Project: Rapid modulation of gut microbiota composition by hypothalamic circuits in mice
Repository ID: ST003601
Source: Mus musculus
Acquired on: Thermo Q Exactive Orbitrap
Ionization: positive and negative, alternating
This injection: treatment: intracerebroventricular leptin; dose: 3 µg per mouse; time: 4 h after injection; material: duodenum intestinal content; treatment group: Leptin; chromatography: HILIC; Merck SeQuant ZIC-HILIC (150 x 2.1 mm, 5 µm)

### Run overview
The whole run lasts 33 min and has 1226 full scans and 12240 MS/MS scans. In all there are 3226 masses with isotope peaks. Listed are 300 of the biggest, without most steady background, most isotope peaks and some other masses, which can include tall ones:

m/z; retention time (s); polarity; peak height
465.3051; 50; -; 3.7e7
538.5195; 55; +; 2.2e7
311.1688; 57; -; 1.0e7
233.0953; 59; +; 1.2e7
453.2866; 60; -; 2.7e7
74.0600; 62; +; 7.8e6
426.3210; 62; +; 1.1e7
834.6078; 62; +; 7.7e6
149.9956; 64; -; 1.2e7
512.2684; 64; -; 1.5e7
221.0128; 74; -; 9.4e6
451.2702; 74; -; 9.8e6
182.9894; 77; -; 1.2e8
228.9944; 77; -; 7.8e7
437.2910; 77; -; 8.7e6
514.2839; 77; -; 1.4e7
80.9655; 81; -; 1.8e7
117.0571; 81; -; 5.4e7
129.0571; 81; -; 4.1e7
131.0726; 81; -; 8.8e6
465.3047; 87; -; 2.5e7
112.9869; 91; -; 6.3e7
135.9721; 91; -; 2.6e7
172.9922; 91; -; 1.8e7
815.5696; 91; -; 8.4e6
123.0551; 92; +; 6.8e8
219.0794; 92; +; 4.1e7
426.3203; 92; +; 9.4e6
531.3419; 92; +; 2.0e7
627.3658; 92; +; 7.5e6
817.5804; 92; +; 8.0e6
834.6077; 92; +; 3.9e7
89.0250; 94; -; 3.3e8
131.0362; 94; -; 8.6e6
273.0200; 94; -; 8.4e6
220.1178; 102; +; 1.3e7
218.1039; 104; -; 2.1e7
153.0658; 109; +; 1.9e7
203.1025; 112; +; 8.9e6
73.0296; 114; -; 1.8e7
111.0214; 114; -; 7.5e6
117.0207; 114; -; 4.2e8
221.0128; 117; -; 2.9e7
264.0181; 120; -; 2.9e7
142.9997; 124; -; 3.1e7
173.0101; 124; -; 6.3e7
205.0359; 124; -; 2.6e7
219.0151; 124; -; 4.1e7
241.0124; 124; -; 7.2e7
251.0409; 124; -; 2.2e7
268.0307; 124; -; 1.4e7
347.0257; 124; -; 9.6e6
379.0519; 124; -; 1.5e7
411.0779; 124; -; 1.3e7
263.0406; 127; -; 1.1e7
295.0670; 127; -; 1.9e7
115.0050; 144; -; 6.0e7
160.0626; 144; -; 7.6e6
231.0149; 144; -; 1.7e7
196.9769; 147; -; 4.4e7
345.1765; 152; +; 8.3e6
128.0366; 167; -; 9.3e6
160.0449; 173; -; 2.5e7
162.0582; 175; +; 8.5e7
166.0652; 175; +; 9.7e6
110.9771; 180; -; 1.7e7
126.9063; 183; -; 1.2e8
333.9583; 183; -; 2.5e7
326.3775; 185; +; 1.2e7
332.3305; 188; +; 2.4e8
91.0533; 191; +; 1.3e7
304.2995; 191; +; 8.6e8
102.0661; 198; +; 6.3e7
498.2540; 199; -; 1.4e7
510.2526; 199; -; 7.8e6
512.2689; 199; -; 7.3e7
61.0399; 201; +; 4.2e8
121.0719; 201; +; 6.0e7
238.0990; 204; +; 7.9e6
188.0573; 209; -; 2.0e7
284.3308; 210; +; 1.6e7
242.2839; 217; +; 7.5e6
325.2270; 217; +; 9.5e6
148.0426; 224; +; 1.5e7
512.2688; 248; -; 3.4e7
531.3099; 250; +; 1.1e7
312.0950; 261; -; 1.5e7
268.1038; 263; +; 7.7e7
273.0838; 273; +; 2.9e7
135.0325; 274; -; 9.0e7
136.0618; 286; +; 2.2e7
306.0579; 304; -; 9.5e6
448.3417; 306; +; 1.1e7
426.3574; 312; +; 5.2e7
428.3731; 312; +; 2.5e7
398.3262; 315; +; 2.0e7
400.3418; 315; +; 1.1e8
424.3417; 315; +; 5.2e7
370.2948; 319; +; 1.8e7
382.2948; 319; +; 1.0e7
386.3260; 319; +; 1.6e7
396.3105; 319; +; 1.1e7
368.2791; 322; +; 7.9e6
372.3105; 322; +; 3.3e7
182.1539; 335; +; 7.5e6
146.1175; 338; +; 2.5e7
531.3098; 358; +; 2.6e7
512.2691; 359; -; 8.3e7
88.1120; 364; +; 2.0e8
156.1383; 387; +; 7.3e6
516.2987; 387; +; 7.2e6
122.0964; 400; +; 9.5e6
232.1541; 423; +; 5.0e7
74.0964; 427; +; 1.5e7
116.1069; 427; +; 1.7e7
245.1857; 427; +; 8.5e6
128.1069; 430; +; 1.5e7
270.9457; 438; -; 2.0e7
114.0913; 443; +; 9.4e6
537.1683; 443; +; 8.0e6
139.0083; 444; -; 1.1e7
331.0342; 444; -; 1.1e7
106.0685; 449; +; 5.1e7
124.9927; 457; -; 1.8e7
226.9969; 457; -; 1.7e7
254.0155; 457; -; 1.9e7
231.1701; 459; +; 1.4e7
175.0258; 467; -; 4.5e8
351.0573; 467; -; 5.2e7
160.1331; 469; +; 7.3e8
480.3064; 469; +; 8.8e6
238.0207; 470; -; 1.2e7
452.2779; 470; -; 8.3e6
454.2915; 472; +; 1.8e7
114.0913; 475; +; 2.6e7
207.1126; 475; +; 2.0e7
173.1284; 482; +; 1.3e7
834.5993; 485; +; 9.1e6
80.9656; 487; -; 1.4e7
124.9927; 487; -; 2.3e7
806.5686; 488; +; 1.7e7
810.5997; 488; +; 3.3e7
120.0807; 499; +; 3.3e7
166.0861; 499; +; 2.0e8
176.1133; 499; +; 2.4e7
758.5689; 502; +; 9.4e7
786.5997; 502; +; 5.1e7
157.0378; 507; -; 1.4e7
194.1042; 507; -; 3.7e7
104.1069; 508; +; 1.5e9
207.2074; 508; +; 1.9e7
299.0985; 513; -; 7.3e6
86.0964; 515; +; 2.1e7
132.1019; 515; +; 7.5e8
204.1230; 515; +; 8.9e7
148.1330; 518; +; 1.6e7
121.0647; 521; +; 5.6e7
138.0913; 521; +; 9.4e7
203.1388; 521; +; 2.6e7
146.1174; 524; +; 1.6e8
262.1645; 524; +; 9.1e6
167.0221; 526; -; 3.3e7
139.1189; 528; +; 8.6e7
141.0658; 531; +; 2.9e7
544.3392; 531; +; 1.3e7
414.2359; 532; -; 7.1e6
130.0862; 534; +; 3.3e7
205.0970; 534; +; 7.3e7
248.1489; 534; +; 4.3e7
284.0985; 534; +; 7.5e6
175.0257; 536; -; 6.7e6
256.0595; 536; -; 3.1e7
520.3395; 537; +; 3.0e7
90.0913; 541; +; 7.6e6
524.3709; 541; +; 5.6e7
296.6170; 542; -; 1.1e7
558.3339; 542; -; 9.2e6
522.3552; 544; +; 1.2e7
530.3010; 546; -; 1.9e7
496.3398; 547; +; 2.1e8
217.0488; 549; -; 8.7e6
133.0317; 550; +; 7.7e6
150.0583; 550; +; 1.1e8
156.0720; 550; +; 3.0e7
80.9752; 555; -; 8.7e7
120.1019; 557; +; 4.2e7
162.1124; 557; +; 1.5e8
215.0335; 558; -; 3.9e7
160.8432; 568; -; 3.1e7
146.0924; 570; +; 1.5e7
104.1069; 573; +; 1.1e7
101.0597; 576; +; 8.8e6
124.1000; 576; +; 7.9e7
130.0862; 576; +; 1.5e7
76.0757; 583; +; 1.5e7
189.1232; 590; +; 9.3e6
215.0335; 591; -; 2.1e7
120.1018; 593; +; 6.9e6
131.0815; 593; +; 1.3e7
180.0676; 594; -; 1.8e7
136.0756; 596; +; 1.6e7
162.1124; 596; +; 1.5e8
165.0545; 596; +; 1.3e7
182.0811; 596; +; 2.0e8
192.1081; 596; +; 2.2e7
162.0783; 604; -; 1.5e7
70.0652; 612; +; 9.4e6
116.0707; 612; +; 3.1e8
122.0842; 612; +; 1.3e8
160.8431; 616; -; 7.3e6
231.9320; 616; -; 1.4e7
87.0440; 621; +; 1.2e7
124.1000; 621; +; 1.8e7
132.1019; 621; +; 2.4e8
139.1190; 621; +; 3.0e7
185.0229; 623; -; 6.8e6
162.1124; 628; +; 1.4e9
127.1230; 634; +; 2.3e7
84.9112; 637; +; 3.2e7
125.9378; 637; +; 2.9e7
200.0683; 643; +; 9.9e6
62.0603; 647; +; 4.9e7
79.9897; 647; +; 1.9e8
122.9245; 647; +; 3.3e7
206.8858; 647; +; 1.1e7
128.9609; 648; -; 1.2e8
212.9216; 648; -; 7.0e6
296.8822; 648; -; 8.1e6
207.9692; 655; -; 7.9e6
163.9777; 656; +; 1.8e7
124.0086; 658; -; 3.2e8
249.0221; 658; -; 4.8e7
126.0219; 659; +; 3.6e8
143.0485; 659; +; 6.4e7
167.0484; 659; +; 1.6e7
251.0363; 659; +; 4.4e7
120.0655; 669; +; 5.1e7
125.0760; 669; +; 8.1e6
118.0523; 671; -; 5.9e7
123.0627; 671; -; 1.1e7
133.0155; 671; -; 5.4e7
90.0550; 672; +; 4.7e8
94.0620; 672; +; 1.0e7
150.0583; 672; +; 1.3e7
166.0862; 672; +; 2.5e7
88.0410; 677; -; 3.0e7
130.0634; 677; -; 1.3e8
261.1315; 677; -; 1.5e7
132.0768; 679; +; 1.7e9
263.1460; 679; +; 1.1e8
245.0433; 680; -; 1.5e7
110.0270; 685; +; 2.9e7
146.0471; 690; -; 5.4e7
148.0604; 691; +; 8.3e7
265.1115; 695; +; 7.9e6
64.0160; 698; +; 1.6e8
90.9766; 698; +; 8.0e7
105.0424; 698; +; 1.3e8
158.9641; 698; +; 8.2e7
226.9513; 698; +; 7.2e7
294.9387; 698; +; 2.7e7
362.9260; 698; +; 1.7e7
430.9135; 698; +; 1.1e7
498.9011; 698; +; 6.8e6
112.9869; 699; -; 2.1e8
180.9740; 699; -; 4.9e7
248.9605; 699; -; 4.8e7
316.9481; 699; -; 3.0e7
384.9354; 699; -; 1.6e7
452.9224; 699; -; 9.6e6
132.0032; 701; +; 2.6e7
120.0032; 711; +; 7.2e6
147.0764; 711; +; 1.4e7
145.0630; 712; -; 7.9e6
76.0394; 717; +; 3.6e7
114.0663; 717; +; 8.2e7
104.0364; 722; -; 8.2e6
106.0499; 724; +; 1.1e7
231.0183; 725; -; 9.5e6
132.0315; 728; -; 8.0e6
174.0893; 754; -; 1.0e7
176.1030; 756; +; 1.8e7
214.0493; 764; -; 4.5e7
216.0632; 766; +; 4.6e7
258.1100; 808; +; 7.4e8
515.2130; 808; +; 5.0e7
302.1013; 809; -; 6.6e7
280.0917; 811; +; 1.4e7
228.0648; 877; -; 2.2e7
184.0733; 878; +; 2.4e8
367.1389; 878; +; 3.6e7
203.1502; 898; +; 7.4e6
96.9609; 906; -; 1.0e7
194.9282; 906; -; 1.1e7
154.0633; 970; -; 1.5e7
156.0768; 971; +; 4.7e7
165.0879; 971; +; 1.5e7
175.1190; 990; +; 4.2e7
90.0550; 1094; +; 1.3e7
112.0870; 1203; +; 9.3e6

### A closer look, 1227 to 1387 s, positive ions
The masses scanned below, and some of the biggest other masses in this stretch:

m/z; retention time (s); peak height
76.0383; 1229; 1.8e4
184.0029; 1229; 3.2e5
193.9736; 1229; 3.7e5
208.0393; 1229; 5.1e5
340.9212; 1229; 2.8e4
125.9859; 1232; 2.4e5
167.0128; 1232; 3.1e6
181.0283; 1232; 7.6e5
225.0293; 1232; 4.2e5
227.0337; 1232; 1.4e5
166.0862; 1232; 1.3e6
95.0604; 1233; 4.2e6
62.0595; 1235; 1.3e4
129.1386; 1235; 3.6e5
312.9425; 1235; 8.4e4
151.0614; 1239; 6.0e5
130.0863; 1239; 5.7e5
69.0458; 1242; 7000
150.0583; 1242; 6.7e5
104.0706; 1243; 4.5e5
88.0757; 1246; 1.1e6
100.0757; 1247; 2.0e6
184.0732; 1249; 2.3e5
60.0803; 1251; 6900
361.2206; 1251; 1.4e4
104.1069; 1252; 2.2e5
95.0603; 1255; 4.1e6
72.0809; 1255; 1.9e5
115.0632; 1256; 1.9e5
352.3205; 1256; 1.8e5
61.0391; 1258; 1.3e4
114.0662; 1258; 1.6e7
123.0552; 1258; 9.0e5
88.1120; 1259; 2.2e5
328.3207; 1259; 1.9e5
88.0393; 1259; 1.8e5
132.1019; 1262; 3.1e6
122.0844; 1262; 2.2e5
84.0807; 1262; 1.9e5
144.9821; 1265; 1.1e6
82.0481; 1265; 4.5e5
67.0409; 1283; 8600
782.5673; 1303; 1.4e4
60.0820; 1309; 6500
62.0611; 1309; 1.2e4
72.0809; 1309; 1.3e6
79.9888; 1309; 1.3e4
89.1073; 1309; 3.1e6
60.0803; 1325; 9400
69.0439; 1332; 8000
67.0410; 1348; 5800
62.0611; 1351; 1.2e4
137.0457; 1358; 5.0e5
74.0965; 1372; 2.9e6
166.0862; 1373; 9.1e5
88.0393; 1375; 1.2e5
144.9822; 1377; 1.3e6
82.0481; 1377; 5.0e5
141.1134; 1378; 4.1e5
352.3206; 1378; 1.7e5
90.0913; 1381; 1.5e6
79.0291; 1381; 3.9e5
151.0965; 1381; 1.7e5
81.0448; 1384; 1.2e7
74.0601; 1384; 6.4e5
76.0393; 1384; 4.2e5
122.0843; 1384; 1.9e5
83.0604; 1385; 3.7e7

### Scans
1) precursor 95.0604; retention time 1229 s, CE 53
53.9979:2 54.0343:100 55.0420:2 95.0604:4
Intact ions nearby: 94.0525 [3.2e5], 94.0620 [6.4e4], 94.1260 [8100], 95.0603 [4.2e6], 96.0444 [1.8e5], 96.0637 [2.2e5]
Composition C5H7N2+; not identified further.
Annotated peaks: m/z 95.0604 C5H7N2+ precursor | m/z 54.0343 C3H4N+ (C2H3N lost)

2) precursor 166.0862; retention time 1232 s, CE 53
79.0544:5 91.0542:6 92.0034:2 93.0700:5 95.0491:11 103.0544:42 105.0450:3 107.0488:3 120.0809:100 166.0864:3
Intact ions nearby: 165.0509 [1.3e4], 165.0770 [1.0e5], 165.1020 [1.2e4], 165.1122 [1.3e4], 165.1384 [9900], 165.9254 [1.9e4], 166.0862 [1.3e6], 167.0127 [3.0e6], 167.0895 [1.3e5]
Level 2: Phenylalanine | C9H11NO2 | [M+H]+ | NC(Cc1ccccc1)C(=O)O Isomers are not excluded.
Annotated peaks: m/z 166.0864 C9H12NO2+ precursor | m/z 120.0809 C8H10N+ phenylalanine immonium | m/z 107.0488 C7H7O+ (C2H5NO lost) | m/z 103.0544 C8H7+ (CH5NO2 lost) | m/z 95.0491 C6H7O+ (C3H5NO lost) | m/z 93.0700 C7H9+ from *Cc1ccccc1 | m/z 91.0542 C7H7+ benzyl/tropylium | m/z 79.0544 C6H7+ from *c1ccccc1

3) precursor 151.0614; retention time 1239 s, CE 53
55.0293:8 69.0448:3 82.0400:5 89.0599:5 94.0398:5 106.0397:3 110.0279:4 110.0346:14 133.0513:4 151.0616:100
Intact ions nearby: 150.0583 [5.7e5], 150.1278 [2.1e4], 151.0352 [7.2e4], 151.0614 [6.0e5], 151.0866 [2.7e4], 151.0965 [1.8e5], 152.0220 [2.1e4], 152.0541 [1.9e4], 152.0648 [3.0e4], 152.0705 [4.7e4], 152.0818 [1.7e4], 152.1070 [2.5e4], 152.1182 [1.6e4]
Composition C6H7N4O+; not identified further. Likely class: Imidazopyrimidines.
Annotated peaks: m/z 151.0616 C6H7N4O+ precursor | m/z 133.0513 C6H5N4+ (H2O lost) | m/z 110.0346 C4H4N3O+ (C2H3N lost) | m/z 106.0397 C5H4N3+ (CH3NO lost) | m/z 94.0398 C4H4N3+ (C2H3NO lost) | m/z 82.0400 C3H4N3+ (C3H3NO lost) | m/z 69.0448 C3H5N2+ (C3H2N2O lost) | m/z 55.0293 C2H3N2+ (C4H4N2O lost)

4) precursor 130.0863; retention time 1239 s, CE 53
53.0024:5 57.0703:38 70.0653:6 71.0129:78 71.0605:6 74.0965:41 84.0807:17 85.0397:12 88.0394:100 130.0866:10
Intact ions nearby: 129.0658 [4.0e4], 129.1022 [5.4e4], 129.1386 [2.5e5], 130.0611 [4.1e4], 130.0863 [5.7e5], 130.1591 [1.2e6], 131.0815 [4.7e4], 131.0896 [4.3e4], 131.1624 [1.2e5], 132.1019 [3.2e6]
Likely formula C6H11NO2 ([M+H]+, ion C6H12NO2+).
Ranked candidates for C6H11NO2 [M+H]+: CC(C)NC(=O)C=CO (in silico): 0.09 | 3-propoxyprop-2-enamide, CCCOC=CC(N)=O: 0.03 | 3-hydroxy-N-propylprop-2-enamide, CCCNC(=O)C=CO: 0.03 | not listed: 0.85
Annotated peaks: m/z 130.0866 C6H12NO2+ precursor | m/z 88.0394 C3H6NO2+ (C3H6 lost) | m/z 84.0807 C5H10N+ (CH2O2 lost) | m/z 74.0965 C4H12N+ (C2O2 lost) | m/z 71.0129 C3H3O2+ (C3H9N lost) | m/z 70.0653 C4H8N+ (C2H4O2 lost) | m/z 57.0703 C4H9+ (C2H3NO2 lost) | m/z 53.0024 C3HO+

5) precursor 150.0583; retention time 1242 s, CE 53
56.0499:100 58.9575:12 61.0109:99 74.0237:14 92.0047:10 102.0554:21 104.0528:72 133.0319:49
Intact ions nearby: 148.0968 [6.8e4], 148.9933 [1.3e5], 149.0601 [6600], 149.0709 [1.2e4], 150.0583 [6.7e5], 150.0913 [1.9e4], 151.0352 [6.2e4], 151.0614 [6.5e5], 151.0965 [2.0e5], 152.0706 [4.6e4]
Putatively Methionine (C5H11NO2S, [M+H]+): O=C(O)C(N)CCSC.
Annotated peaks: m/z 133.0319 C5H9O2S+ (NH3 lost) | m/z 104.0528 C4H10NS+ (CH2O2 lost) | m/z 102.0554 C4H8NO2+ (CH4S lost) | m/z 61.0109 C2H5S+ (C3H7NO2 lost) | m/z 56.0499 C3H6N+ (C2H6O2S lost)

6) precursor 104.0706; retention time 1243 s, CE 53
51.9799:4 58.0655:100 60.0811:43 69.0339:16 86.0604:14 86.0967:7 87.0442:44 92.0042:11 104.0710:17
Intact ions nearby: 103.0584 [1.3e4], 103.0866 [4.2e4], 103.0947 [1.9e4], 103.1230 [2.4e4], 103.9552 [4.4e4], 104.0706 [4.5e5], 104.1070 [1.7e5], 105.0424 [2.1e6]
Likely formula C4H9NO2 ([M+H]+, ion C4H10NO2+).
Annotated peaks: m/z 104.0710 C4H10NO2+ precursor | m/z 87.0442 C4H7O2+ (NH3 lost) | m/z 86.0604 C4H8NO+ (H2O lost) | m/z 69.0339 C4H5O+ (H2O + NH3 lost) | m/z 60.0811 C3H10N+ (CO2 lost) | m/z 58.0655 C3H8N+ (CH2O2 lost)

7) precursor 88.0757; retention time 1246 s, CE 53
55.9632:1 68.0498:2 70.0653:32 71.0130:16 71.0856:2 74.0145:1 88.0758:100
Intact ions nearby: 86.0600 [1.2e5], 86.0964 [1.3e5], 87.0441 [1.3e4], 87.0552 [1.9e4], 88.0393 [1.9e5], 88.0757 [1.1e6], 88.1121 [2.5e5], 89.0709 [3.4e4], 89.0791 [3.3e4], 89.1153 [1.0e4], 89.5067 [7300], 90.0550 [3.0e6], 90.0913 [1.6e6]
Likely formula C4H9NO ([M+H]+, ion C4H10NO+).
Ranked candidates for C4H9NO [M+H]+: 2-(1-Aziridinyl)ethanol, OCCN1CC1: 0.15 | pyrrolidin-3-ol, OC1CCNC1: 0.06 | Morpholine, C1COCCN1: 0.06 | 3-aminobutan-2-one, CC(=O)C(C)N: 0.04 | not listed: 0.69
Annotated peaks: m/z 88.0758 C4H10NO+ precursor | m/z 70.0653 C4H8N+ (H2O lost)

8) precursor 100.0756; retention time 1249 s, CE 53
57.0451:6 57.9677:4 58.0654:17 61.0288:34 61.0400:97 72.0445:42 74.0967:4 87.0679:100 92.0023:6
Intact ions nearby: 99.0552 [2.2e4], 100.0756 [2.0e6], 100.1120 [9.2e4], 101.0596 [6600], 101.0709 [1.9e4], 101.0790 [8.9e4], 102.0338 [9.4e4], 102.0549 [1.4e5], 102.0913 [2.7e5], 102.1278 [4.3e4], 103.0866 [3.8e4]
Composition C5H10NO+; not identified further.
Annotated peaks: m/z 72.0445 C3H6NO+ (C2H4 lost) | m/z 58.0654 C3H8N+ (C2H2O lost)

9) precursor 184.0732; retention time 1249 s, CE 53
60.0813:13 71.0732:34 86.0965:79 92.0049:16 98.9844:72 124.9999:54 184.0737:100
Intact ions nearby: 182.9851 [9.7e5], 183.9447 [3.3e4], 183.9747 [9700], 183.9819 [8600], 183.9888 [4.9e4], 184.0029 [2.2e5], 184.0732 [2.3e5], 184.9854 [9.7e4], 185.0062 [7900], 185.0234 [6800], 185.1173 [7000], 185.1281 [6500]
Phosphocholine, C[N+](C)(C)CCOP(=O)([O-])O; C5H15NO4P, [M]+. No standard was run.
Ranked candidates for C5H14NO4P [M]+: Phosphocholine, C[N+](C)(C)CCOP(=O)([O-])O: 0.95 | not listed: 0.05
Annotated peaks: m/z 184.0737 C5H15NO4P+ precursor | m/z 124.9999 C2H6O4P+ (C3H9N lost) | m/z 98.9844 H4O4P+ (C5H11N lost) | m/z 86.0965 C5H12N+ (H3PO4 lost) | m/z 60.0813 C3H10N+ protonated trimethylamine

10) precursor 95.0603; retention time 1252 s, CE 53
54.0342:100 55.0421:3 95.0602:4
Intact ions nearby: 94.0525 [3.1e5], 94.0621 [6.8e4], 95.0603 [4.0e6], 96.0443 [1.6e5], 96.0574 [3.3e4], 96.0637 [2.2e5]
Composition C5H7N2+; not identified further.
Annotated peaks: m/z 95.0602 C5H7N2+ precursor | m/z 54.0342 C3H4N+ (C2H3N lost)

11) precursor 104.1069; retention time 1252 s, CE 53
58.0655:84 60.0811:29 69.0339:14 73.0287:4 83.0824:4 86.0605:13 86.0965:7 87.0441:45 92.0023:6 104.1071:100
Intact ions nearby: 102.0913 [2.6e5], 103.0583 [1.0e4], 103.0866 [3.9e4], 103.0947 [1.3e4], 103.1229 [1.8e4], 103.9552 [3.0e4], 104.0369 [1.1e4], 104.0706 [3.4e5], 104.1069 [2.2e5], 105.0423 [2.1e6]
Choline, C[N+](C)(C)CCO; C5H14NO, [M]+. No standard was run.
Ranked candidates for C5H14NO [M]+: Choline, C[N+](C)(C)CCO: 0.94 | not listed: 0.06
Annotated peaks: m/z 104.1071 C5H14NO+ precursor | m/z 86.0965 C5H12N+ (H2O lost) | m/z 60.0811 C3H10N+ protonated trimethylamine | m/z 58.0655 C3H8N+ dimethyliminium

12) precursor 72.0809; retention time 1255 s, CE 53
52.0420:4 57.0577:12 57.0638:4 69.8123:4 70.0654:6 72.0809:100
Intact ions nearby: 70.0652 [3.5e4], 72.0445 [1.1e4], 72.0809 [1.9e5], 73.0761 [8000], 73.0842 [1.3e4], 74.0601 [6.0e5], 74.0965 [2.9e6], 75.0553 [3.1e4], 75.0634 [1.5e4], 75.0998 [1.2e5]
Composition C4H10N+; not identified further.

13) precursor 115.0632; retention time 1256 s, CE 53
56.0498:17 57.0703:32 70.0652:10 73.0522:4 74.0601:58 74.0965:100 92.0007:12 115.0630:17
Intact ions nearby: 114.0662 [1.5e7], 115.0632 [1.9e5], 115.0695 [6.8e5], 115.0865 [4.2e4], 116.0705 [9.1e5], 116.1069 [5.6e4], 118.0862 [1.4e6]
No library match. No confident formula. By mass alone: 74.0601 C3H8NO+, 70.0652 C4H8N+, 57.0703 C4H9+, 56.0498 C3H6N+. The spectrum may be mixed.

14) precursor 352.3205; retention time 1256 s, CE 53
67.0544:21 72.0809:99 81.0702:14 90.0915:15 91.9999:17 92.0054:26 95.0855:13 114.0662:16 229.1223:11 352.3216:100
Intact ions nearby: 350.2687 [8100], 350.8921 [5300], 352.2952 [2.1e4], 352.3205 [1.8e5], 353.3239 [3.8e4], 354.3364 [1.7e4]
[M+H]+ of C22H41NO2; a weak lead is 2-(dimethylamino)ethyl (9Z,12Z)-octadeca-9,12-dienoate, CCCCCC=CCC=CCCCCCCCC(=O)OCCN(C)C or something close to it.
Annotated peaks: m/z 352.3216 C22H42NO2+ precursor | m/z 95.0855 C7H11+ | m/z 90.0915 C4H12NO+ | m/z 81.0702 C6H9+ | m/z 72.0809 C4H10N+ | m/z 67.0544 C5H7+

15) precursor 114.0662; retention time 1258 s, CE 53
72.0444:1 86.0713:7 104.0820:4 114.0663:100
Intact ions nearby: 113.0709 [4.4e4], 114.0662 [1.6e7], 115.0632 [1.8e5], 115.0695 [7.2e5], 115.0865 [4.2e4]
[M+H]+ of C4H7N3O, probably Creatinine, CN1CC(=O)NC1=N.
Ranked candidates: Creatinine, CN1CC(=O)NC1=N as [M+H]+: 0.71 | Creatine, CN(CC(=O)O)C(=N)N as [M+H-H2O]+: 0.05 | not listed: 0.24
Annotated peaks: m/z 114.0663 C4H8N3O+ precursor | m/z 86.0713 C3H8N3+ (CO lost) | m/z 72.0444 C3H6NO+ (CH2N2 lost)

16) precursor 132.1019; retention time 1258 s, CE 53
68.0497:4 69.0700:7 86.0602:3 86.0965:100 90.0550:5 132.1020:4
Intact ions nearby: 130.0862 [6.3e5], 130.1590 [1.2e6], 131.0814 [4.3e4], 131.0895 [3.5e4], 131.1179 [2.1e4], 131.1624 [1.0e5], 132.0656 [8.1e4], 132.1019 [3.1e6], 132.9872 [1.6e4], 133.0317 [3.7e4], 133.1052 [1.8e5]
[M+H]+ of C6H13NO2; a weak lead is Leucine, CC(C)CC(N)C(=O)O or something close to it.
Annotated peaks: m/z 132.1020 C6H14NO2+ precursor | m/z 90.0550 C3H8NO2+ (C3H6 lost) | m/z 86.0965 C5H12N+ (CH2O2 lost) | m/z 69.0700 C5H9+ (CH5NO2 lost) | m/z 68.0497 C4H6N+

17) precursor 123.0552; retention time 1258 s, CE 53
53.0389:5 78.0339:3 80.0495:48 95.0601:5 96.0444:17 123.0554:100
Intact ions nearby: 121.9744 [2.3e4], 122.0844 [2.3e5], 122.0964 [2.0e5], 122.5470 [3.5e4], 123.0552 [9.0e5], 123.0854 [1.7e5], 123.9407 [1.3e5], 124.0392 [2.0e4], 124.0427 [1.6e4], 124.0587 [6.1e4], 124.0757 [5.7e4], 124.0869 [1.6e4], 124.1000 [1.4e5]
[M+H]+ of C6H6N2O, probably Nicotinamide, NC(=O)c1cccnc1.
Ranked candidates for C6H6N2O [M+H]+: Nicotinamide, NC(=O)c1cccnc1: 0.71 | Isonicotinamide, NC(=O)c1ccncc1: 0.04 | not listed: 0.25
Annotated peaks: m/z 123.0554 C6H7N2O+ precursor | m/z 96.0444 C5H6NO+ (HCN lost) | m/z 95.0601 C5H7N2+ (CO lost) | m/z 80.0495 C5H6N+ (HNCO lost) | m/z 78.0339 C5H4N+ (CH3NO lost) | m/z 53.0389 C4H5+ (C2H2N2O lost)

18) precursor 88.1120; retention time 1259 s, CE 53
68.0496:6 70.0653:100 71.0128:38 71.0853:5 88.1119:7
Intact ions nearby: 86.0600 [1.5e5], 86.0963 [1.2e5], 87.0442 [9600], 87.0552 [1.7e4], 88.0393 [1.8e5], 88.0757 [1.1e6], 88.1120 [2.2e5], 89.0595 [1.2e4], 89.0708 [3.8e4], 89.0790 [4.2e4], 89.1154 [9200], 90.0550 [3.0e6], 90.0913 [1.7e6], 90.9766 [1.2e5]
Composition C5H14N+; not identified further. The spectrum may be mixed.

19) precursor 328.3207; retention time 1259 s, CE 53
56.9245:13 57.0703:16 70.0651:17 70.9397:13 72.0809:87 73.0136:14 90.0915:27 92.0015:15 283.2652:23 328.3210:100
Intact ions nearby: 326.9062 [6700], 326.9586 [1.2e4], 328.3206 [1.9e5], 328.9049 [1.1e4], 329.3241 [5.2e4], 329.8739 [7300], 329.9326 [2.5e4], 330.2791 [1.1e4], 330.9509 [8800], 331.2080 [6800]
Likely formula C20H41NO2 ([M+H]+, ion C20H42NO2+). A better scan would help confirm this.
Ranked candidates for C20H41NO2 [M+H]+: 1-(dimethylamino)ethyl hexadecanoate, CCCCCCCCCCCCCCCC(=O)OC(C)N(C)C: 0.09 | 2-(dimethylamino)ethyl hexadecanoate, CCCCCCCCCCCCCCCC(=O)OCCN(C)C: 0.05 | not listed: 0.86
Annotated peaks: m/z 328.3210 C20H42NO2+ precursor | m/z 90.0915 C4H12NO+ | m/z 72.0809 C4H10N+ | m/z 70.0651 C4H8N+ | m/z 57.0703 C4H9+

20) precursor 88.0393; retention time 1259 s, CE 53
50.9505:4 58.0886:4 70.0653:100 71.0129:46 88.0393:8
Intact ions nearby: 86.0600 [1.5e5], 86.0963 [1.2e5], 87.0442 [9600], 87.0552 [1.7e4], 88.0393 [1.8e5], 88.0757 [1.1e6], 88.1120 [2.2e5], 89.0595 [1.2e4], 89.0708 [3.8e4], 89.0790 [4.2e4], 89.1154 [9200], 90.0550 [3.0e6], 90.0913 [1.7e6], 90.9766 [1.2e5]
Composition C3H6NO2+; not identified further. The spectrum may be mixed.

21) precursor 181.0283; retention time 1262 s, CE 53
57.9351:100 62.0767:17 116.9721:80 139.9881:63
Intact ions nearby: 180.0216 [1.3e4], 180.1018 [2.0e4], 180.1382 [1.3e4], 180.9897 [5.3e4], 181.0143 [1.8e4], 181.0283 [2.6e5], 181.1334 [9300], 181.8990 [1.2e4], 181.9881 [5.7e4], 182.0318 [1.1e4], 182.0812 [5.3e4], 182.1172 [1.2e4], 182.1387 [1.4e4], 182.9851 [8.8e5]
Reads as inorganic or metal-containing ion.

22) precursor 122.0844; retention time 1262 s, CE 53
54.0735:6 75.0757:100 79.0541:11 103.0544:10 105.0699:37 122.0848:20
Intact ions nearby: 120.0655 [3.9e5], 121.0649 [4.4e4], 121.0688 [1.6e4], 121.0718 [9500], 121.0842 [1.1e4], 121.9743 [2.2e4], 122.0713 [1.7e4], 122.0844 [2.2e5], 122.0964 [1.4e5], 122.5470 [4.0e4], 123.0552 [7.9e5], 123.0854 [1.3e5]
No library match. No confident formula. By mass alone: 79.0541 C6H7+. The spectrum may be mixed.

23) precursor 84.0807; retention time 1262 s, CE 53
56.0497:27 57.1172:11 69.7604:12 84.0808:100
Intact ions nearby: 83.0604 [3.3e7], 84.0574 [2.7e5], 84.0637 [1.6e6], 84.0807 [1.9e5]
Composition C5H10N+; not identified further. A better scan would help confirm this. The spectrum may be mixed.
Ranked candidates for C5H9N [M+H]+: Pentanenitrile, CCCCC#N: 0.14 | 2-Methylbutyronitrile, CCC(C)C#N: 0.04 | 2-methyl-1-azabicyclo[1.1.1]pentane, CC1C2CN1C2: 0.03 | not listed: 0.79
Annotated peaks: m/z 84.0808 C5H10N+ precursor | m/z 56.0497 C3H6N+ (C2H4 lost)

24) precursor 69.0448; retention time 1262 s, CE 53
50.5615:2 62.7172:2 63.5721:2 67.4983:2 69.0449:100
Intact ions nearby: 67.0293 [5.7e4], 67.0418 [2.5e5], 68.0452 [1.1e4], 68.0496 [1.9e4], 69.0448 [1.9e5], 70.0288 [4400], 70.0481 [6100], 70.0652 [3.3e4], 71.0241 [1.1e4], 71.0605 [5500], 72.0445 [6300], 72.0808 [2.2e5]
Composition C3H5N2+; not identified further. Possibly formed in the source.

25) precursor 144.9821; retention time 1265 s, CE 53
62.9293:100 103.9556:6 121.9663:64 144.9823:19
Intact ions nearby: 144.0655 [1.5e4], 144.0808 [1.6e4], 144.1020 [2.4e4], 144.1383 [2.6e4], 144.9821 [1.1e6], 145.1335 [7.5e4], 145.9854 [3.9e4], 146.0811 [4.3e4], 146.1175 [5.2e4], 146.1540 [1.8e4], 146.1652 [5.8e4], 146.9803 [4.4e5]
Reads as inorganic or metal-containing ion.

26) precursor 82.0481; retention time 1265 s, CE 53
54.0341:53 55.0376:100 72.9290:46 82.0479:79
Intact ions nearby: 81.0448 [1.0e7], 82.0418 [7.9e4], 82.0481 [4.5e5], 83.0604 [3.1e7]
Composition C4H5N2+; not identified further. What was isolated is the M+1 isotope of that ion.

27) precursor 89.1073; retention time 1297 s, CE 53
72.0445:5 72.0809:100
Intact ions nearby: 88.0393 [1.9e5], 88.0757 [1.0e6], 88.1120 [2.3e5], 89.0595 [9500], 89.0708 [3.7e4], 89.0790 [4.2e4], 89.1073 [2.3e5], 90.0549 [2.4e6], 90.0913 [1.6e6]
Putrescine, NCCCCN; C4H12N2, [M+H]+. No standard was run.
Ranked candidates for C4H12N2 [M+H]+: Putrescine, NCCCCN: 0.91 | not listed: 0.09
Annotated peaks: m/z 72.0809 C4H10N+ (NH3 lost)

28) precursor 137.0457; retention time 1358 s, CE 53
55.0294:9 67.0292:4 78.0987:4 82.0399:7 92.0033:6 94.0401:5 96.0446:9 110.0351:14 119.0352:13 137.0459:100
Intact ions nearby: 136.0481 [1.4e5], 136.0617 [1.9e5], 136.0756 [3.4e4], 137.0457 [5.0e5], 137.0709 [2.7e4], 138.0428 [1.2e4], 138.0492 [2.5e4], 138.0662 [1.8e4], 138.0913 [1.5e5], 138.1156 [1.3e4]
Tentative: Hypoxanthine (C5H4N4O, [M+H]+), O=c1[nH]cnc2[nH]cnc12, or a close isomer.
Annotated peaks: m/z 137.0459 C5H5N4O+ precursor | m/z 119.0352 C5H3N4+ (H2O lost) | m/z 110.0351 C4H4N3O+ (HCN lost) | m/z 94.0401 C4H4N3+ (HNCO lost) | m/z 82.0399 C3H4N3+ (C2HNO lost) | m/z 67.0292 C3H3N2+ (C2H2N2O lost) | m/z 55.0294 C2H3N2+ (C3H2N2O lost)

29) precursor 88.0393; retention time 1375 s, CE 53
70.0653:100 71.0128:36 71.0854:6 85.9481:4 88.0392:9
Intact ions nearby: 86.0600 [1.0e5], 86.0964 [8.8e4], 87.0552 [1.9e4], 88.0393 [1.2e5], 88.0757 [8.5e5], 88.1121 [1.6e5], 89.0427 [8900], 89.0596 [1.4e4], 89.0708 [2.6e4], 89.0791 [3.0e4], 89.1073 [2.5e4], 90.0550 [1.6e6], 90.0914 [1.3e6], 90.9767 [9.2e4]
Composition C3H6NO2+; not identified further. The spectrum may be mixed.

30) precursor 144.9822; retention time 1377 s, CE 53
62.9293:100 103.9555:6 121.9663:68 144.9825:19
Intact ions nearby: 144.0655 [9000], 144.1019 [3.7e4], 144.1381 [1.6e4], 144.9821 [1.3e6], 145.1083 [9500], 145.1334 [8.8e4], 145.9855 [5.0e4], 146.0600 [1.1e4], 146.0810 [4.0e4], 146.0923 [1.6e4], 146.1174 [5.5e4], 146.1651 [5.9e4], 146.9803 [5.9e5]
Reads as inorganic or metal-containing ion.

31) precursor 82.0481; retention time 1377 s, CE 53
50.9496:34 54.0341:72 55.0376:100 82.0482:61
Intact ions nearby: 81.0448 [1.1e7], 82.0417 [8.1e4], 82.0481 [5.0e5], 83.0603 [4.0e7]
Composition C4H5N2+; not identified further. What was isolated is the M+1 isotope of that ion.

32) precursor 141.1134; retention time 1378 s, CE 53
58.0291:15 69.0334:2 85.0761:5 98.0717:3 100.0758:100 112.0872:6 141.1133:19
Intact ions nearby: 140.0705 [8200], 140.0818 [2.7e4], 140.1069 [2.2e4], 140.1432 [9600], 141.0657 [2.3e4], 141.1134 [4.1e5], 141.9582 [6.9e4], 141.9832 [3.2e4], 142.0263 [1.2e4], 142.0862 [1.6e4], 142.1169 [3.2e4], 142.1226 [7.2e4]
Composition C6H13N4+; not identified further.

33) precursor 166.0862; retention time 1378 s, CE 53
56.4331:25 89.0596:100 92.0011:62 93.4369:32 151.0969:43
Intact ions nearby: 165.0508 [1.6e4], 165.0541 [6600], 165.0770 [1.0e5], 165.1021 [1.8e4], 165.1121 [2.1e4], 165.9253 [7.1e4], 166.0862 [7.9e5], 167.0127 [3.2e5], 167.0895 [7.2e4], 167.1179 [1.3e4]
Best ion formula, uncertain: C9H12NO2+. Some main peaks are unassigned, so the spectrum may be mixed.

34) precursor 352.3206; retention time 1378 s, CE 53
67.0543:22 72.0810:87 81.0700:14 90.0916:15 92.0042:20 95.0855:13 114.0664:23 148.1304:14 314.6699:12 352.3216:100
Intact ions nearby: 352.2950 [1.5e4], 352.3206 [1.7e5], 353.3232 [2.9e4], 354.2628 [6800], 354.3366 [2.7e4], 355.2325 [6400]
[M+H]+ of C22H41NO2; a weak lead is 2-(dimethylamino)ethyl (9Z,12Z)-octadeca-9,12-dienoate, CCCCCC=CCC=CCCCCCCCC(=O)OCCN(C)C or something close to it.
Annotated peaks: m/z 352.3216 C22H42NO2+ precursor | m/z 95.0855 C7H11+ | m/z 90.0916 C4H12NO+ | m/z 81.0700 C6H9+ | m/z 72.0810 C4H10N+ | m/z 67.0543 C5H7+

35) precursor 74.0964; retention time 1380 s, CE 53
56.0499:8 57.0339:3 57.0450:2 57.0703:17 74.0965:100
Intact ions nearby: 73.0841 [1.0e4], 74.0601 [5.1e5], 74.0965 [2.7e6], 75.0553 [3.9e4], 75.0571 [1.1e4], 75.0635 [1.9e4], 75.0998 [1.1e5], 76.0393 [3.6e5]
Composition C4H12N+; not identified further.
Annotated peaks: m/z 74.0965 C4H12N+ precursor | m/z 57.0703 C4H9+ (NH3 lost)

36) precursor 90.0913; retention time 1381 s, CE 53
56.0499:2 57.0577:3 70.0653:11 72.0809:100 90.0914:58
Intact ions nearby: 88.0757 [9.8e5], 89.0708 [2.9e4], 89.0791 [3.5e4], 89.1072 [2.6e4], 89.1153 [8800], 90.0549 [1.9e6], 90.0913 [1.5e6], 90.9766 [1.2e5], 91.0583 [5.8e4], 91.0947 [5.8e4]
[M+H]+ of C4H11NO, probably Dimethylethanolamine, CN(C)CCO. The spectrum may be mixed.
Ranked candidates for C4H11NO [M+H]+: Dimethylethanolamine, CN(C)CCO: 0.77 | not listed: 0.23
Annotated peaks: m/z 90.0914 C4H12NO+ precursor | m/z 72.0809 C4H10N+ (H2O lost)

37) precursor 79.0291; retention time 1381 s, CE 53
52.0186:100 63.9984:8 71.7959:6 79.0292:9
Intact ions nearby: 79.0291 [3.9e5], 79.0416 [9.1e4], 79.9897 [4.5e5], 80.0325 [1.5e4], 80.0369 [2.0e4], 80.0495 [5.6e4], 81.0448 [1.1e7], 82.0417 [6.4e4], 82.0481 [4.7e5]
Likely formula C4H2N2 ([M+H]+, ion C4H3N2+).
Ranked candidates for C4H2N2 [M+H]+: fumaronitrile, N#CC=CC#N: 0.37 | not listed: 0.63
Annotated peaks: m/z 79.0292 C4H3N2+ precursor | m/z 52.0186 C3H2N+ (HCN lost)

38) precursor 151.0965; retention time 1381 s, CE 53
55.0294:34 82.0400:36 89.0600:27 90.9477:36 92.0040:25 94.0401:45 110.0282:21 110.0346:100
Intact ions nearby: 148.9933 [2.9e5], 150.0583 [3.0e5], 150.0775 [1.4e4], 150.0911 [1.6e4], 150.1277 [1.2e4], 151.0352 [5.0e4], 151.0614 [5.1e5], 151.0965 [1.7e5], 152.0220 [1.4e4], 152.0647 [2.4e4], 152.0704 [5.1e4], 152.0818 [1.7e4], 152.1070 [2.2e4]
Best ion formula, uncertain: C6H15O4+. The spectrum may be mixed.

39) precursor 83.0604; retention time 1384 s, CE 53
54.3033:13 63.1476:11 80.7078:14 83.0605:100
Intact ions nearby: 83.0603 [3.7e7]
Composition C4H7N2+; not identified further. A better scan would help confirm this.

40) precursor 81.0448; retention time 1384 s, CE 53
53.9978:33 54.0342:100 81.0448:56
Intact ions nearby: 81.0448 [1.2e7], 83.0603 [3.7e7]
Likely formula C4H4N2 ([M+H]+, ion C4H5N2+).
Ranked candidates for C4H4N2 [M+H]+: Pyrimidine, c1cncnc1: 0.29 | Pyridazine, c1ccnnc1: 0.07 | Pyrazine, c1cnccn1: 0.07 | not listed: 0.57
Annotated peaks: m/z 81.0448 C4H5N2+ precursor | m/z 54.0342 C3H4N+ (HCN lost)

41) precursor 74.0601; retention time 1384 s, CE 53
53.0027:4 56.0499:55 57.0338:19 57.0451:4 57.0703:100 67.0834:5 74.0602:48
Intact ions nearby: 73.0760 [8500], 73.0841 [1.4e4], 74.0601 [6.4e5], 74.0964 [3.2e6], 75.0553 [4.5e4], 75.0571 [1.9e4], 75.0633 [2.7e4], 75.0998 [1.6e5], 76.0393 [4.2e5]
Composition C3H8NO+; not identified further. A better scan would help confirm this. The spectrum may be mixed.

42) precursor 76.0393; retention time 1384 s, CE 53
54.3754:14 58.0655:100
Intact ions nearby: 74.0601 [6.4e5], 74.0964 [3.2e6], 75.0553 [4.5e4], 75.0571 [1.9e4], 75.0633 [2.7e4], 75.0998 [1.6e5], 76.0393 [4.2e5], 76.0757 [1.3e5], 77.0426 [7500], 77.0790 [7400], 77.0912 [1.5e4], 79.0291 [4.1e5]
Composition C2H6NO2+; not identified further. A better scan would help confirm this. Some main peaks are unassigned, so the spectrum may be mixed.

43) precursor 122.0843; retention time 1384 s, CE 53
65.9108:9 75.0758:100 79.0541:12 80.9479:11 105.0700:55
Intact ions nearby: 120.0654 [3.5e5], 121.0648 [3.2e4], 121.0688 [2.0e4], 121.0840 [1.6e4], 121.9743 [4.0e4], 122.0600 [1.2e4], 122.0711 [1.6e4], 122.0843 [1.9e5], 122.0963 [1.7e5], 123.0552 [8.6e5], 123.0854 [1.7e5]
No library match. No confident formula. By mass alone: 79.0541 C6H7+. The spectrum may be mixed.

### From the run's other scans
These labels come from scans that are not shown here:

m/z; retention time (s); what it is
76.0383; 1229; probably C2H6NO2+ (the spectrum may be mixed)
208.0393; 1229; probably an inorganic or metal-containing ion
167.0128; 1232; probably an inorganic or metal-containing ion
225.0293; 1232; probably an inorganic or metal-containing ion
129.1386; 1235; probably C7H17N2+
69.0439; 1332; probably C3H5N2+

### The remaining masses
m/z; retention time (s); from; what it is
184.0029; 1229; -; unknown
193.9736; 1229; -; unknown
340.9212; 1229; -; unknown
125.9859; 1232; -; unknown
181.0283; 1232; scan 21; probably an inorganic or metal-containing ion
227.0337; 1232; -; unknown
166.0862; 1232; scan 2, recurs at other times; putatively Phenylalanine, C9H11NO2 [M+H]+ (perhaps background, or a peak's tail)
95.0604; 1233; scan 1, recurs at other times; C5H7N2+ (perhaps background, or a peak's tail)
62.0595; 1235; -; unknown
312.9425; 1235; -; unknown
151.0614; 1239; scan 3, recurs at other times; C6H7N4O+ (perhaps background, or a peak's tail)
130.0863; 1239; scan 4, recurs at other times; probably C6H11NO2 [M+H]+ (perhaps background, or a peak's tail)
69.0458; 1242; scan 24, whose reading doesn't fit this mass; unknown
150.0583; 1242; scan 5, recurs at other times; putatively Methionine, C5H11NO2S [M+H]+ (perhaps background, or a peak's tail)
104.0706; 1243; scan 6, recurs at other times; probably C4H9NO2 [M+H]+ (perhaps background, or a peak's tail)
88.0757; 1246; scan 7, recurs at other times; probably C4H9NO [M+H]+ (perhaps background, or a peak's tail)
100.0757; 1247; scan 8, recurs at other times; C5H10NO+ (perhaps background, or a peak's tail)
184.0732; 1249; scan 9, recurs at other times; Phosphocholine, C5H15NO4P [M]+ (perhaps background, or a peak's tail)
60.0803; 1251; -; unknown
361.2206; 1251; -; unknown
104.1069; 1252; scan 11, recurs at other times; Choline, C5H14NO [M]+ (perhaps background, or a peak's tail)
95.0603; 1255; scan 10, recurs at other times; C5H7N2+ (perhaps background, or a peak's tail)
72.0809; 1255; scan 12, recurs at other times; probably C4H10N+ (perhaps background, or a peak's tail)
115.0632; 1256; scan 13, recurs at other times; unknown (perhaps background, or a peak's tail)
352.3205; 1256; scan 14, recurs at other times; tentatively 2-(dimethylamino)ethyl (9Z,12Z)-octadeca-9,12-dienoate or an isomer, C22H41NO2 [M+H]+ (perhaps background, or a peak's tail)
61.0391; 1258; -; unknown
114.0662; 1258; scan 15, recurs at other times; likely Creatinine, C4H7N3O [M+H]+ (perhaps background, or a peak's tail)
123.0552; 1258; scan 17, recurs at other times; likely Nicotinamide, C6H6N2O [M+H]+ (perhaps background, or a peak's tail)
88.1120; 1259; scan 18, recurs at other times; probably C5H14N+ (the spectrum may be mixed) (perhaps background, or a peak's tail)
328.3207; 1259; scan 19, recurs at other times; probably C20H41NO2 [M+H]+ (perhaps background, or a peak's tail)
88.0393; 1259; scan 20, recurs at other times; probably C3H6NO2+ (the spectrum may be mixed) (perhaps background, or a peak's tail)
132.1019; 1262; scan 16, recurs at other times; tentatively Leucine or an isomer, C6H13NO2 [M+H]+ (perhaps background, or a peak's tail)
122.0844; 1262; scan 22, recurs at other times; unknown (perhaps background, or a peak's tail)
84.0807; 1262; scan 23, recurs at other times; probably C5H10N+ (the spectrum may be mixed) (perhaps background, or a peak's tail)
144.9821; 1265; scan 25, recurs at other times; probably an inorganic or metal-containing ion (perhaps background, or a peak's tail)
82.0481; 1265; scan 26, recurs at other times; perhaps an isotope peak of C4H5N2+ (perhaps background, or a peak's tail)
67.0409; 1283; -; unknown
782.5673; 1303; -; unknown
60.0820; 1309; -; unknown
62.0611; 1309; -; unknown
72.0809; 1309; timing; probably [M+H-NH3]+ of the molecule that gives 89.1073 (Putrescine)
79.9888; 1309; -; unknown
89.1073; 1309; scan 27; Putrescine, C4H12N2 [M+H]+
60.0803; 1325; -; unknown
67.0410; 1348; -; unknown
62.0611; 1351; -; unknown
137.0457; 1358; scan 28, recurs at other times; tentatively Hypoxanthine or an isomer, C5H4N4O [M+H]+ (perhaps background, or a peak's tail)
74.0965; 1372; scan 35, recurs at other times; C4H12N+ (perhaps background, or a peak's tail)
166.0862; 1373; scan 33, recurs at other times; tentatively C9H12NO2+ (the spectrum may be mixed) (perhaps background, or a peak's tail)
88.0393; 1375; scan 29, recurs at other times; probably C3H6NO2+ (the spectrum may be mixed) (perhaps background, or a peak's tail)
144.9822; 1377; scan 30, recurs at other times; probably an inorganic or metal-containing ion (perhaps background, or a peak's tail)
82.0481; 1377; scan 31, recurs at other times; perhaps an isotope peak of C4H5N2+ (perhaps background, or a peak's tail)
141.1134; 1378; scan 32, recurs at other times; probably C6H13N4+ (perhaps background, or a peak's tail)
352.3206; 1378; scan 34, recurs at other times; tentatively 2-(dimethylamino)ethyl (9Z,12Z)-octadeca-9,12-dienoate or an isomer, C22H41NO2 [M+H]+ (perhaps background, or a peak's tail)
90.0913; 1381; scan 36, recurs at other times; likely Dimethylethanolamine, C4H11NO [M+H]+ (the spectrum may be mixed) (perhaps background, or a peak's tail)
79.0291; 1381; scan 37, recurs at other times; probably C4H2N2 [M+H]+ (perhaps background, or a peak's tail)
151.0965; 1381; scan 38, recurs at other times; tentatively C6H15O4+ (the spectrum may be mixed) (perhaps background, or a peak's tail)
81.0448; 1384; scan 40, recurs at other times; probably C4H4N2 [M+H]+ (perhaps background, or a peak's tail)
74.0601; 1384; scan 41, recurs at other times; probably C3H8NO+ (the spectrum may be mixed) (perhaps background, or a peak's tail)
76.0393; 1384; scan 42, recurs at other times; probably C2H6NO2+ (the spectrum may be mixed) (perhaps background, or a peak's tail)
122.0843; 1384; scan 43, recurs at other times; unknown (perhaps background, or a peak's tail)
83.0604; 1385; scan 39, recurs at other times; probably C4H7N2+ (perhaps background, or a peak's tail)

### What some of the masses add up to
- At 1309 s, 2 masses probably come from one molecule, Putrescine (C4H12N2): 89.1073 [M+H]+ and 72.0809 [M+H-NH3]+.